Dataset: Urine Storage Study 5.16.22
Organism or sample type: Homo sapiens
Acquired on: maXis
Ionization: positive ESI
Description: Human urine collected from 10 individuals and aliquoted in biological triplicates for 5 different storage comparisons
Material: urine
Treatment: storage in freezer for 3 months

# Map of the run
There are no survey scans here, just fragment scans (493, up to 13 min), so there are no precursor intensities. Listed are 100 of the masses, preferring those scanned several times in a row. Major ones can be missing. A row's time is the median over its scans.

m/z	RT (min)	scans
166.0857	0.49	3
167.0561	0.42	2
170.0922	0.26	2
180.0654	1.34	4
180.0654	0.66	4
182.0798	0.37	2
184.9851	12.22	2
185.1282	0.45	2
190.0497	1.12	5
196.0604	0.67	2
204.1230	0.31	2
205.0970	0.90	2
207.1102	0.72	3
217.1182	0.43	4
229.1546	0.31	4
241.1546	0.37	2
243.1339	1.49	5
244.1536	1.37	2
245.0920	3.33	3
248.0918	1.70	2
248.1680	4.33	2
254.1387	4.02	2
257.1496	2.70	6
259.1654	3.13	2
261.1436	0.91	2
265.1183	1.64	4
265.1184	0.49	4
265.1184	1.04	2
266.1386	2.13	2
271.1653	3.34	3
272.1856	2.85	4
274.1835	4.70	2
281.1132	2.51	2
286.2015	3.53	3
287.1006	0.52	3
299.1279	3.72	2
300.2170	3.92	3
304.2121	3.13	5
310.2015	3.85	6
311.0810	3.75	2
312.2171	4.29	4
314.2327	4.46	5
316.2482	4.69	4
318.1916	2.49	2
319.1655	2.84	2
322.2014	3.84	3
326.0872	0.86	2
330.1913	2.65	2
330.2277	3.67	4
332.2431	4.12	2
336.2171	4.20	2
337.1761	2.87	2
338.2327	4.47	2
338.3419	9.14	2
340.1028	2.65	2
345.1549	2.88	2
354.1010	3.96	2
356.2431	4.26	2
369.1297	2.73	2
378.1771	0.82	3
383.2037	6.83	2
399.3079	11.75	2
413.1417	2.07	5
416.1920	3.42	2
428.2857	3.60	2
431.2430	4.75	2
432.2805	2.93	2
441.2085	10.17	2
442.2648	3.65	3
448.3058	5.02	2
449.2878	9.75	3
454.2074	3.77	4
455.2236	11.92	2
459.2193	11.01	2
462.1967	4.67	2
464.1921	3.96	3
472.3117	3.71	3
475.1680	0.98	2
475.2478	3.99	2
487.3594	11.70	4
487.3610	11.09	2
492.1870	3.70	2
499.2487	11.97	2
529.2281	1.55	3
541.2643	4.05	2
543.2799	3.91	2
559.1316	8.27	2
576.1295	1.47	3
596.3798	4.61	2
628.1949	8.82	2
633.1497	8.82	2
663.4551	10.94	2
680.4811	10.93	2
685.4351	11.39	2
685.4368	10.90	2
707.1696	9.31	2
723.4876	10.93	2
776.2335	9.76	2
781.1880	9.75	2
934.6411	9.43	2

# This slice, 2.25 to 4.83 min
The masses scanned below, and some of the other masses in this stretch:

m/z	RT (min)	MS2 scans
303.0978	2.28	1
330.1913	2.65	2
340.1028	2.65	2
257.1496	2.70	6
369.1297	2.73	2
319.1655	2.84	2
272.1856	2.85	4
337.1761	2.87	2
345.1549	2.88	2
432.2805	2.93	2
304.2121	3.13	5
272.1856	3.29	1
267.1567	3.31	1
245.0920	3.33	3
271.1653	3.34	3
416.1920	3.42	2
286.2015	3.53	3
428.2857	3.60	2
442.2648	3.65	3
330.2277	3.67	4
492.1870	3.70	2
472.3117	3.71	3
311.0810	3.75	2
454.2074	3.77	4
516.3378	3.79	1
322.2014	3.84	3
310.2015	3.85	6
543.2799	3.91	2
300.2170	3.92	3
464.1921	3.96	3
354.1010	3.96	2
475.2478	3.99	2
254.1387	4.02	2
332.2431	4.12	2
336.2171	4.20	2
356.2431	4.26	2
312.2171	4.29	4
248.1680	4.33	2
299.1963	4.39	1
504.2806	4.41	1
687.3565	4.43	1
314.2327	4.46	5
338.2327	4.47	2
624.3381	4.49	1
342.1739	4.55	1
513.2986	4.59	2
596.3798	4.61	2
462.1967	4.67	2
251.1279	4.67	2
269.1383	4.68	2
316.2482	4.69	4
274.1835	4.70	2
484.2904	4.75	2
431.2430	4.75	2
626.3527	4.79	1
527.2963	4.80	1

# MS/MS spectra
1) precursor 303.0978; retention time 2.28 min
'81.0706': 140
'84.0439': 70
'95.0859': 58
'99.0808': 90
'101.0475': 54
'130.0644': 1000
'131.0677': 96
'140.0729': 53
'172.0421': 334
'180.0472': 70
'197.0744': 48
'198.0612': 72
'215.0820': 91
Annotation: Low-mass fragments fit 130.0644 C9H8N+, 84.0439 C4H6NO+. Commonly read as 130.0644 (indole methylene), though other structures fit. No confident formula. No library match.

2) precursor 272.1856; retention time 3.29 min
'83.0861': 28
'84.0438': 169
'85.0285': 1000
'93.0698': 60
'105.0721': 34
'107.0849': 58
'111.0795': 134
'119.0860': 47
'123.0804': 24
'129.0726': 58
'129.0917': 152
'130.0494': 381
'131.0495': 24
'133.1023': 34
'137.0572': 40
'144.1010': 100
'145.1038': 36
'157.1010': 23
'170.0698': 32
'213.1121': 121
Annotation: acylcarnitine; CAR 7:1; C14H25NO4; [M+H]+.
Peak formulas, by exact mass: m/z 213.1121 C11H17O4+ (C3H9N lost); m/z 144.1010 C7H14NO2+ (C7H12O2 lost); m/z 130.0494 C5H8NO3+ (C9H18O lost); m/z 129.0917 C7H13O2+ (C7H13NO2 lost); m/z 119.0860 C9H11+; m/z 111.0795 C7H11O+ (C7H15NO3 lost); m/z 107.0849 C8H11+ (C6H15NO4 lost); m/z 93.0698 C7H9+ (C7H17NO4 lost); m/z 85.0285 C4H5O2+ (C10H21NO2 lost); m/z 84.0438 C4H6NO+ (C10H20O3 lost)

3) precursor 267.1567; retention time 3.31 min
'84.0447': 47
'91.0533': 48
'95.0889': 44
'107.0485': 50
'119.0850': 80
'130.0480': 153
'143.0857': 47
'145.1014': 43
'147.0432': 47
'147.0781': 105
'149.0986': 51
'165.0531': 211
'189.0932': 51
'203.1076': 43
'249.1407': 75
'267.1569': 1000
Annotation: Best ion formula, uncertain: C13H24NaO4+. The call may need more than this one scan.

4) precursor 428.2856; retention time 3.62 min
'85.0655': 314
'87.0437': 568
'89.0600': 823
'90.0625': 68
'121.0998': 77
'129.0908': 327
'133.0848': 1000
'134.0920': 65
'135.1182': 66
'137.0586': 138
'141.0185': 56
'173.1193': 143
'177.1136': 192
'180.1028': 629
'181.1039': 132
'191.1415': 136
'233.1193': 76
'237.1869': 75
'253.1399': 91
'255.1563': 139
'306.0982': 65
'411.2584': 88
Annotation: Best ion formula, uncertain: C19H42NO9+. The call may need more than this one scan. (p = 0.57).
Peak formulas, by exact mass: m/z 411.2584 C19H39O9+ (NH3 lost); m/z 177.1136 C11H15NO+•; m/z 173.1193 C12H15N+•; m/z 141.0185 C6H5O4+; m/z 137.0586 C8H9O2+; m/z 133.0848 C6H13O3+; m/z 129.0908 C7H13O2+; m/z 89.0600 C4H9O2+; m/z 87.0437 C4H7O2+; m/z 85.0655 C5H9O+

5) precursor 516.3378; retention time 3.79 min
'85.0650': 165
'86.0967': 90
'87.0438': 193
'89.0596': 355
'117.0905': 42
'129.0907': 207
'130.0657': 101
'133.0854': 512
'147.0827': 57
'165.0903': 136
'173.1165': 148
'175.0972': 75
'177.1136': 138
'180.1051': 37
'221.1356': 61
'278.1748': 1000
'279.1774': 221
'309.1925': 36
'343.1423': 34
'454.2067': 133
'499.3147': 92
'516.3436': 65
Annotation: Low-mass fragments fit 173.1165 C9H17O3+, 133.0854 C6H13O3+, 129.0907 C7H13O2+, 89.0596 C4H9O2+, 87.0438 C4H7O2+, 86.0967 C5H12N+, 85.0650 C5H9O+. Commonly read as 133.0854 (polyethylene glycol unit), 89.0596 (polyethylene glycol unit), though other structures fit. No confident formula. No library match.

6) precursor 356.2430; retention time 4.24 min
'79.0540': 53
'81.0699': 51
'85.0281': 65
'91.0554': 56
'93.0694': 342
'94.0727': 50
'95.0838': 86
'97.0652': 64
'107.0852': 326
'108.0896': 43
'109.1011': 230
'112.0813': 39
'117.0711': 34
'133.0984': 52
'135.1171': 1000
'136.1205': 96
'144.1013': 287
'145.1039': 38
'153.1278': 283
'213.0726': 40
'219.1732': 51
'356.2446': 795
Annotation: Ion C19H34NO5+, likely [M+H]+ of C19H33NO5; structure open. (p = 0.71).
Peak formulas, by exact mass: m/z 356.2446 precursor; m/z 219.1732 C15H23O+ (C4H11NO4 lost); m/z 153.1278 C10H17O+; m/z 144.1013 C7H14NO2+; m/z 135.1171 C10H15+; m/z 109.1011 C8H13+; m/z 107.0852 C8H11+; m/z 97.0652 C6H9O+; m/z 93.0694 C7H9+; m/z 85.0281 C4H5O2+; m/z 81.0699 C6H9+; m/z 79.0540 C6H7+

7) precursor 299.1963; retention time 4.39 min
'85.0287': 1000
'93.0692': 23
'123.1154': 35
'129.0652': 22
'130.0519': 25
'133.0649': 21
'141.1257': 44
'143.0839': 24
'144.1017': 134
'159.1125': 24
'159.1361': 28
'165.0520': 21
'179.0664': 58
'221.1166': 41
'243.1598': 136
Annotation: Tentative formulas, best first: C15H27N2O4+ 0.72. If right, neutral C15H26N2O4, [M+H]+. If C15H27N2O4+: assigned product ions: 221.1166 C13H17O3+, 144.1017 C7H14NO2+, 85.0287 C4H5O2+. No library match.

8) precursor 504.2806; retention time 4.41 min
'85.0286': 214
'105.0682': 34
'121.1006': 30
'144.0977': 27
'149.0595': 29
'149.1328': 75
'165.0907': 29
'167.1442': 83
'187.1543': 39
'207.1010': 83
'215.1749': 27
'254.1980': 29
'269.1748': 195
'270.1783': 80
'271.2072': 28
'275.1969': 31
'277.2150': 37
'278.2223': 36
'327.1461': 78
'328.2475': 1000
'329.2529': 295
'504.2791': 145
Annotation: Precursor loses C6H8O6 to 328.2475. Low-mass fragments fit 85.0286 C4H5O2+. No confident formula. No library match.

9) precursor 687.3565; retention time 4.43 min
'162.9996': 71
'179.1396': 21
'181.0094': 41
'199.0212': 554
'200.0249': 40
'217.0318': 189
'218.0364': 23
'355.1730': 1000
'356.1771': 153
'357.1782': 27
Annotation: Best ion formula, uncertain: C32H56NaO14+. (p = 0.86).
Peak formulas, by exact mass: m/z 355.1730 C16H28NaO7+; m/z 217.0318 C6H10NaO7+; m/z 199.0212 C6H8NaO6+; m/z 162.9996 C6H4NaO4+

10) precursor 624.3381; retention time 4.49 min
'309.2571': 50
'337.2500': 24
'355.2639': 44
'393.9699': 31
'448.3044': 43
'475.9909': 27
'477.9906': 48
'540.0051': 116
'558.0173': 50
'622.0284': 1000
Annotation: Best ion formula, uncertain: C32H50NO11+. A better scan would help confirm this. Much of the strong signal is not assigned to this ion.

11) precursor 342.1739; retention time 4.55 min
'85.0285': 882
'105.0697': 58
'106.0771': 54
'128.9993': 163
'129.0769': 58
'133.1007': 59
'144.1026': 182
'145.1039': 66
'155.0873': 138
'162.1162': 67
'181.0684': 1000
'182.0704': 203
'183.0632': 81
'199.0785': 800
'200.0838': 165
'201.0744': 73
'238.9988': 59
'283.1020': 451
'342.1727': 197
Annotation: Low-mass fragments fit 133.1007 C10H13+, 105.0697 C8H9+, 85.0285 C4H5O2+. No confident formula. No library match.

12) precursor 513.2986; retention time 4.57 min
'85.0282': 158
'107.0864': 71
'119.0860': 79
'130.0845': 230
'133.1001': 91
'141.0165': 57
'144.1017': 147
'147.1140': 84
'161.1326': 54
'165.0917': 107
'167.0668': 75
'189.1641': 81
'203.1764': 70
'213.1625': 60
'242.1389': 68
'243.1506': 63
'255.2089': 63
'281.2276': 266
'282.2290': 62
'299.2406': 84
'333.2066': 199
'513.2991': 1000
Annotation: Low-mass fragments fit 161.1326 C12H17+, 144.1017 C7H14NO2+, 85.0282 C4H5O2+. No confident formula. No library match.

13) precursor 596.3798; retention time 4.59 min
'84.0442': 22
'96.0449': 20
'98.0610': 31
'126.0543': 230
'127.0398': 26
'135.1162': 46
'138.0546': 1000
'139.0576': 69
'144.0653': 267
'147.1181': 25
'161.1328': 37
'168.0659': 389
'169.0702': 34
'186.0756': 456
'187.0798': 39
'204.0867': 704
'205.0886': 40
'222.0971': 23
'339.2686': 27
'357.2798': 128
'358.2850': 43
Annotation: [M+H]+ of C32H53NO9; a weak lead is CC(=O)NC1C(OC2CC3C4CCC(C(C)CCC(=O)O)C4(C)CCC3C3(C)CCC(O)CC23)OC(CO)C(O)C1O or something close to it. (p = 0.52).
Candidates for C32H53NO9 [M+H]+, with the chance of each: CC(=O)NC1C(OC2CC3C4CCC(C(C)CCC(=O)O)C4(C)CCC3C3(C)CCC(O)CC23)OC(CO)C(O)C1O 11%; CC(=O)NC1C(OC2CCC3(C)C(C2)CC(O)C2C3CCC3(C)C(C(C)CCC(=O)O)CCC23)OC(CO)C(O)C1O 8%; CC(=O)NC1C(OC2CC3CC(O)CCC3(C)C3CCC4(C)C(C(C)CCC(=O)O)CCC4C23)OC(CO)C(O)C1O 5%; CC(=O)NC1C(OC2CCC3(C)C(CCC4C3CC(O)C3(C)C(C(C)CCC(=O)O)CCC43)C2)OC(CO)C(O)C1O 5%; CC(=O)NC1C(OC2CCC3(C)C(C2)C(O)CC2C4CCC(C(C)CCC(=O)O)C4(C)CCC23)OC(CO)C(O)C1O 4%; something else 67%
Peak formulas, by exact mass: m/z 204.0867 C8H14NO5+; m/z 186.0756 C8H12NO4+; m/z 168.0659 C8H10NO3+; m/z 144.0653 C6H10NO3+; m/z 138.0546 C7H8NO2+; m/z 135.1162 C10H15+; m/z 126.0543 C6H8NO2+

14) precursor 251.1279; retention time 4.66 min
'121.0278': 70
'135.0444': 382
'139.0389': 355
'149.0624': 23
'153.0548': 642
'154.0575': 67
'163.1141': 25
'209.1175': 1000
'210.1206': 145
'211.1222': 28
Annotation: Ion C14H19O4+, likely [M+H]+ of C14H18O4; structure open. (p = 0.79).
Peak formulas, by exact mass: m/z 209.1175 C12H17O3+ (C2H2O lost); m/z 153.0548 C8H9O3+ (C6H10O lost); m/z 139.0389 C7H7O3+ (C7H12O lost); m/z 135.0444 C8H7O2+ (C6H12O2 lost); m/z 121.0278 C7H5O2+ (C7H14O2 lost)

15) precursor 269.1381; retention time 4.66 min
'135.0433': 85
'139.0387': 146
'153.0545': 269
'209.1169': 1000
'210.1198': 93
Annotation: [M+H]+ of C14H20O5; best candidate, uncertain: CCCCCc1oc(CCC(=O)O)c(C(=O)O)c1C. (p = 0.53).
Candidates for C14H20O5 [M+H]+, with the chance of each: CCCCCc1oc(CCC(=O)O)c(C(=O)O)c1C 53%; something else 47%
Peak formulas, by exact mass: m/z 209.1169 C12H17O3+ (C2H4O2 lost); m/z 153.0545 C8H9O3+ (C6H12O2 lost); m/z 139.0387 C7H7O3+ (C7H14O2 lost); m/z 135.0433 C8H7O2+ (C6H14O3 lost)

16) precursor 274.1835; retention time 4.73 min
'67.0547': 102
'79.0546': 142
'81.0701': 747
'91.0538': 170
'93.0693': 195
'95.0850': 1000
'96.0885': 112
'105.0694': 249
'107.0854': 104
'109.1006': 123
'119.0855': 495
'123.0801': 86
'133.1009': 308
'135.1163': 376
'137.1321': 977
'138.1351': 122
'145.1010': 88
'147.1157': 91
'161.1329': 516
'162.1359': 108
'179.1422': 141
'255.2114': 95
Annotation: Best ion formula, uncertain: C14H28NO2S+. (p = 0.71).
Peak formulas, by exact mass: m/z 179.1422 C12H19O+; m/z 161.1329 C12H17+; m/z 147.1157 C11H15+; m/z 145.1010 C11H13+; m/z 137.1321 C10H17+ (C4H11NO2S lost); m/z 135.1163 C10H15+; m/z 133.1009 C10H13+; m/z 123.0801 C8H11O+; m/z 119.0855 C9H11+; m/z 109.1006 C8H13+ (C6H15NO2S lost); m/z 107.0854 C8H11+; m/z 105.0694 C8H9+; m/z 95.0850 C7H11+ (C7H17NO2S lost); m/z 93.0693 C7H9+; m/z 91.0538 C7H7+; m/z 81.0701 C6H9+ (C8H19NO2S lost); m/z 79.0546 C6H7+; m/z 67.0547 C5H7+

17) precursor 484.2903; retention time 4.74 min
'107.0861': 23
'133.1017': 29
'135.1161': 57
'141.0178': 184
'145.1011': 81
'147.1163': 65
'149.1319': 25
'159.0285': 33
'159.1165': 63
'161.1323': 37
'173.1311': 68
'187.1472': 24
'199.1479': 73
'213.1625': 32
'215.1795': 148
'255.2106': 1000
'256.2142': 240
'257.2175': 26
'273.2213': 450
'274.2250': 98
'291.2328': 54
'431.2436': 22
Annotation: [M+NH4]+ of C25H38O8; probably Androsterone glucuronide, CC12CCC3C(CCC4CC(OC5OC(C(=O)O)C(O)C(O)C5O)CCC43C)C1CCC2=O or a near isomer. (p = 0.75). Class: Steroids and steroid derivatives.
Peak formulas, by exact mass: m/z 273.2213 C19H29O+; m/z 255.2106 C19H27+; m/z 215.1795 C16H23+; m/z 199.1479 C15H19+; m/z 159.1165 C12H15+; m/z 147.1163 C11H15+; m/z 145.1011 C11H13+; m/z 141.0178 C6H5O4+; m/z 135.1161 C10H15+

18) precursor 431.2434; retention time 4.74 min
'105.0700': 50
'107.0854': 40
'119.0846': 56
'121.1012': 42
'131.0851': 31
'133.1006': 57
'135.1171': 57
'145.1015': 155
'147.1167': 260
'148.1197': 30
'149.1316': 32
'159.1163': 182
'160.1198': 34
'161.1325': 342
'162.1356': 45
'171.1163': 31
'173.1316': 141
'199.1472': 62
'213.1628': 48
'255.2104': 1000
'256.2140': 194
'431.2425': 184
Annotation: Comes out with scan 17, and the two masses fit one molecule, C25H38O8, as [M+NH4]+ there and [M+H-2H2O]+ here. [M+H-2H2O]+ of C25H38O8; probably Androsterone glucuronide, CC12CCC3C(CCC4CC(OC5OC(C(=O)O)C(O)C(O)C5O)CCC43C)C1CCC2=O or a near isomer. (p = 0.82).
Peak formulas, by exact mass: m/z 431.2425 precursor; m/z 255.2104 C19H27+ (C6H8O6 lost); m/z 213.1628 C16H21+; m/z 199.1472 C15H19+; m/z 173.1316 C13H17+; m/z 161.1325 C12H17+; m/z 159.1163 C12H15+; m/z 147.1167 C11H15+; m/z 145.1015 C11H13+; m/z 135.1171 C10H15+; m/z 133.1006 C10H13+; m/z 121.1012 C9H13+; m/z 119.0846 C9H11+; m/z 107.0854 C8H11+; m/z 105.0700 C8H9+

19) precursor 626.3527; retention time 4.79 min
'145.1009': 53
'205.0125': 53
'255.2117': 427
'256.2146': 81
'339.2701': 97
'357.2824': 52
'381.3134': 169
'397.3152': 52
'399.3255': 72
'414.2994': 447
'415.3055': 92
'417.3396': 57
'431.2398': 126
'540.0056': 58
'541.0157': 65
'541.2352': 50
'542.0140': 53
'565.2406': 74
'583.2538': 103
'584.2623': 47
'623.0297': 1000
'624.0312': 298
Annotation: Ion formula C32H52NO11+; adduct and structure open. A better scan would help confirm this. Much of the strong signal is not assigned to this ion.

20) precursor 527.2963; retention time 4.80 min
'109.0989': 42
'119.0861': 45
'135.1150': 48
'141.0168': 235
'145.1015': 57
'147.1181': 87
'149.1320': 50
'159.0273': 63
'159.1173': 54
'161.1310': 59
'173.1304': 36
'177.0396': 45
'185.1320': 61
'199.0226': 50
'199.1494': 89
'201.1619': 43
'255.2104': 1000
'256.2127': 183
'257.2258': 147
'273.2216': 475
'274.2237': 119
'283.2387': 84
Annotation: Best ion formula, uncertain: C26H43N2O9+. Another ion of the same compound would help confirm this. (p = 0.62).
Peak formulas, by exact mass: m/z 273.2216 C19H29O+; m/z 257.2258 C19H29+; m/z 255.2104 C19H27+; m/z 199.0226 C8H7O6+; m/z 185.1320 C14H17+; m/z 177.0396 C6H9O6+; m/z 159.1173 C12H15+; m/z 149.1320 C11H17+; m/z 145.1015 C11H13+; m/z 119.0861 C9H11+

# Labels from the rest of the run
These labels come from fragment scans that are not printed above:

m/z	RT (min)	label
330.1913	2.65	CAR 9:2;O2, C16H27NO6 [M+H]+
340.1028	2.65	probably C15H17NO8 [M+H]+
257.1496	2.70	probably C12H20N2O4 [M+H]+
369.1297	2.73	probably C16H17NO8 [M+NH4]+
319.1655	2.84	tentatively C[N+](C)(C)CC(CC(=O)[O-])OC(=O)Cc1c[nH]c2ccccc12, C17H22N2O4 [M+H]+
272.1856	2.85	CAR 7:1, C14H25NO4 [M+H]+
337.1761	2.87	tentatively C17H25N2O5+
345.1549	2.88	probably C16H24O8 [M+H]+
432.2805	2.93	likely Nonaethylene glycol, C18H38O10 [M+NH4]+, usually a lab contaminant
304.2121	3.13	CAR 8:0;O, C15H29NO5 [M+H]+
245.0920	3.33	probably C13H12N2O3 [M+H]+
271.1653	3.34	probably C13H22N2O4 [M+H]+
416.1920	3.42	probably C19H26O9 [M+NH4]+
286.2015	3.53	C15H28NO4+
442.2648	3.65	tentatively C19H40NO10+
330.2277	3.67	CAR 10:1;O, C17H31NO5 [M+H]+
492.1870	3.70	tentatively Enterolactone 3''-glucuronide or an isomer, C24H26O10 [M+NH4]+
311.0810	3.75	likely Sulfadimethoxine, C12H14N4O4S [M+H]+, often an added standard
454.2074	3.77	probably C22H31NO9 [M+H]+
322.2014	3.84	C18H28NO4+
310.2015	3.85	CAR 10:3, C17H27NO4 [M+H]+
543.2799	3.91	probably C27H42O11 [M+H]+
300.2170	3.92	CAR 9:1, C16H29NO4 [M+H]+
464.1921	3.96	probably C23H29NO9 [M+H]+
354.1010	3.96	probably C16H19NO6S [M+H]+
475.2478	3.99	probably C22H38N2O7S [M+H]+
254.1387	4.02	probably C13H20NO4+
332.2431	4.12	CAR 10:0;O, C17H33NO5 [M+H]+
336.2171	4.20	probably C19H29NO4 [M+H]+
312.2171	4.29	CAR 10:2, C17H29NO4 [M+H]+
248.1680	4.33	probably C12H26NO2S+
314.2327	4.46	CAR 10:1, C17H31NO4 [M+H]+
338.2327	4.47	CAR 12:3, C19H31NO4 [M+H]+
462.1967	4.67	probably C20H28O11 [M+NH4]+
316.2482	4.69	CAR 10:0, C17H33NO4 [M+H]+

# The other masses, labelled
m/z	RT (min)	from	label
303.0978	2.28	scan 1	unknown
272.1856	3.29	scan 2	CAR 7:1, C14H25NO4 [M+H]+
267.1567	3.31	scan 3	tentatively C13H24NaO4+
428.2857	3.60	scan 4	tentatively C19H42NO9+
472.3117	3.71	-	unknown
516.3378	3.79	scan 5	unknown
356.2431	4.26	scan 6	probably C19H33NO5 [M+H]+
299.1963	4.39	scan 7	unknown
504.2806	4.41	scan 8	unknown
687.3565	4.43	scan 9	tentatively C32H56NaO14+
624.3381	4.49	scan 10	tentatively C32H50NO11+ (the spectrum may be mixed)
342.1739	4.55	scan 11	unknown
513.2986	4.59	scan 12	unknown
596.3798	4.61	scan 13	tentatively CC(=O)NC1C(OC2CC3C4CCC(C(C)CCC(=O)O)C4(C)CCC3C3(C)CCC(O)CC23)OC(CO)C(O)C1O or an isomer, C32H53NO9 [M+H]+
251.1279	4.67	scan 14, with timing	probably [M+H-H2O]+ of the molecule that gives 269.1383 (tentatively CCCCCc1oc(CCC(=O)O)c(C(=O)O)c1C)
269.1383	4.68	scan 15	tentatively CCCCCc1oc(CCC(=O)O)c(C(=O)O)c1C, C14H20O5 [M+H]+
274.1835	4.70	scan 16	tentatively C14H28NO2S+
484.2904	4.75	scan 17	likely Androsterone glucuronide or an isomer, C25H38O8 [M+NH4]+
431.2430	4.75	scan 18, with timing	probably [M+H-2H2O]+ of the molecule that gives 484.2904 (likely Androsterone glucuronide or an isomer)
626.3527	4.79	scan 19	probably C32H52NO11+ (the spectrum may be mixed)
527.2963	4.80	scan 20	tentatively C26H43N2O9+

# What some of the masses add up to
- At 4.68 min, 2 masses probably come from one molecule, tentatively CCCCCc1oc(CCC(=O)O)c(C(=O)O)c1C (C14H20O5): 269.1383 [M+H]+ and 251.1279 [M+H-H2O]+.
- At 4.75 min, 2 masses probably come from one molecule, likely Androsterone glucuronide or an isomer (C25H38O8): 484.2904 [M+NH4]+ and 431.2430 [M+H-2H2O]+.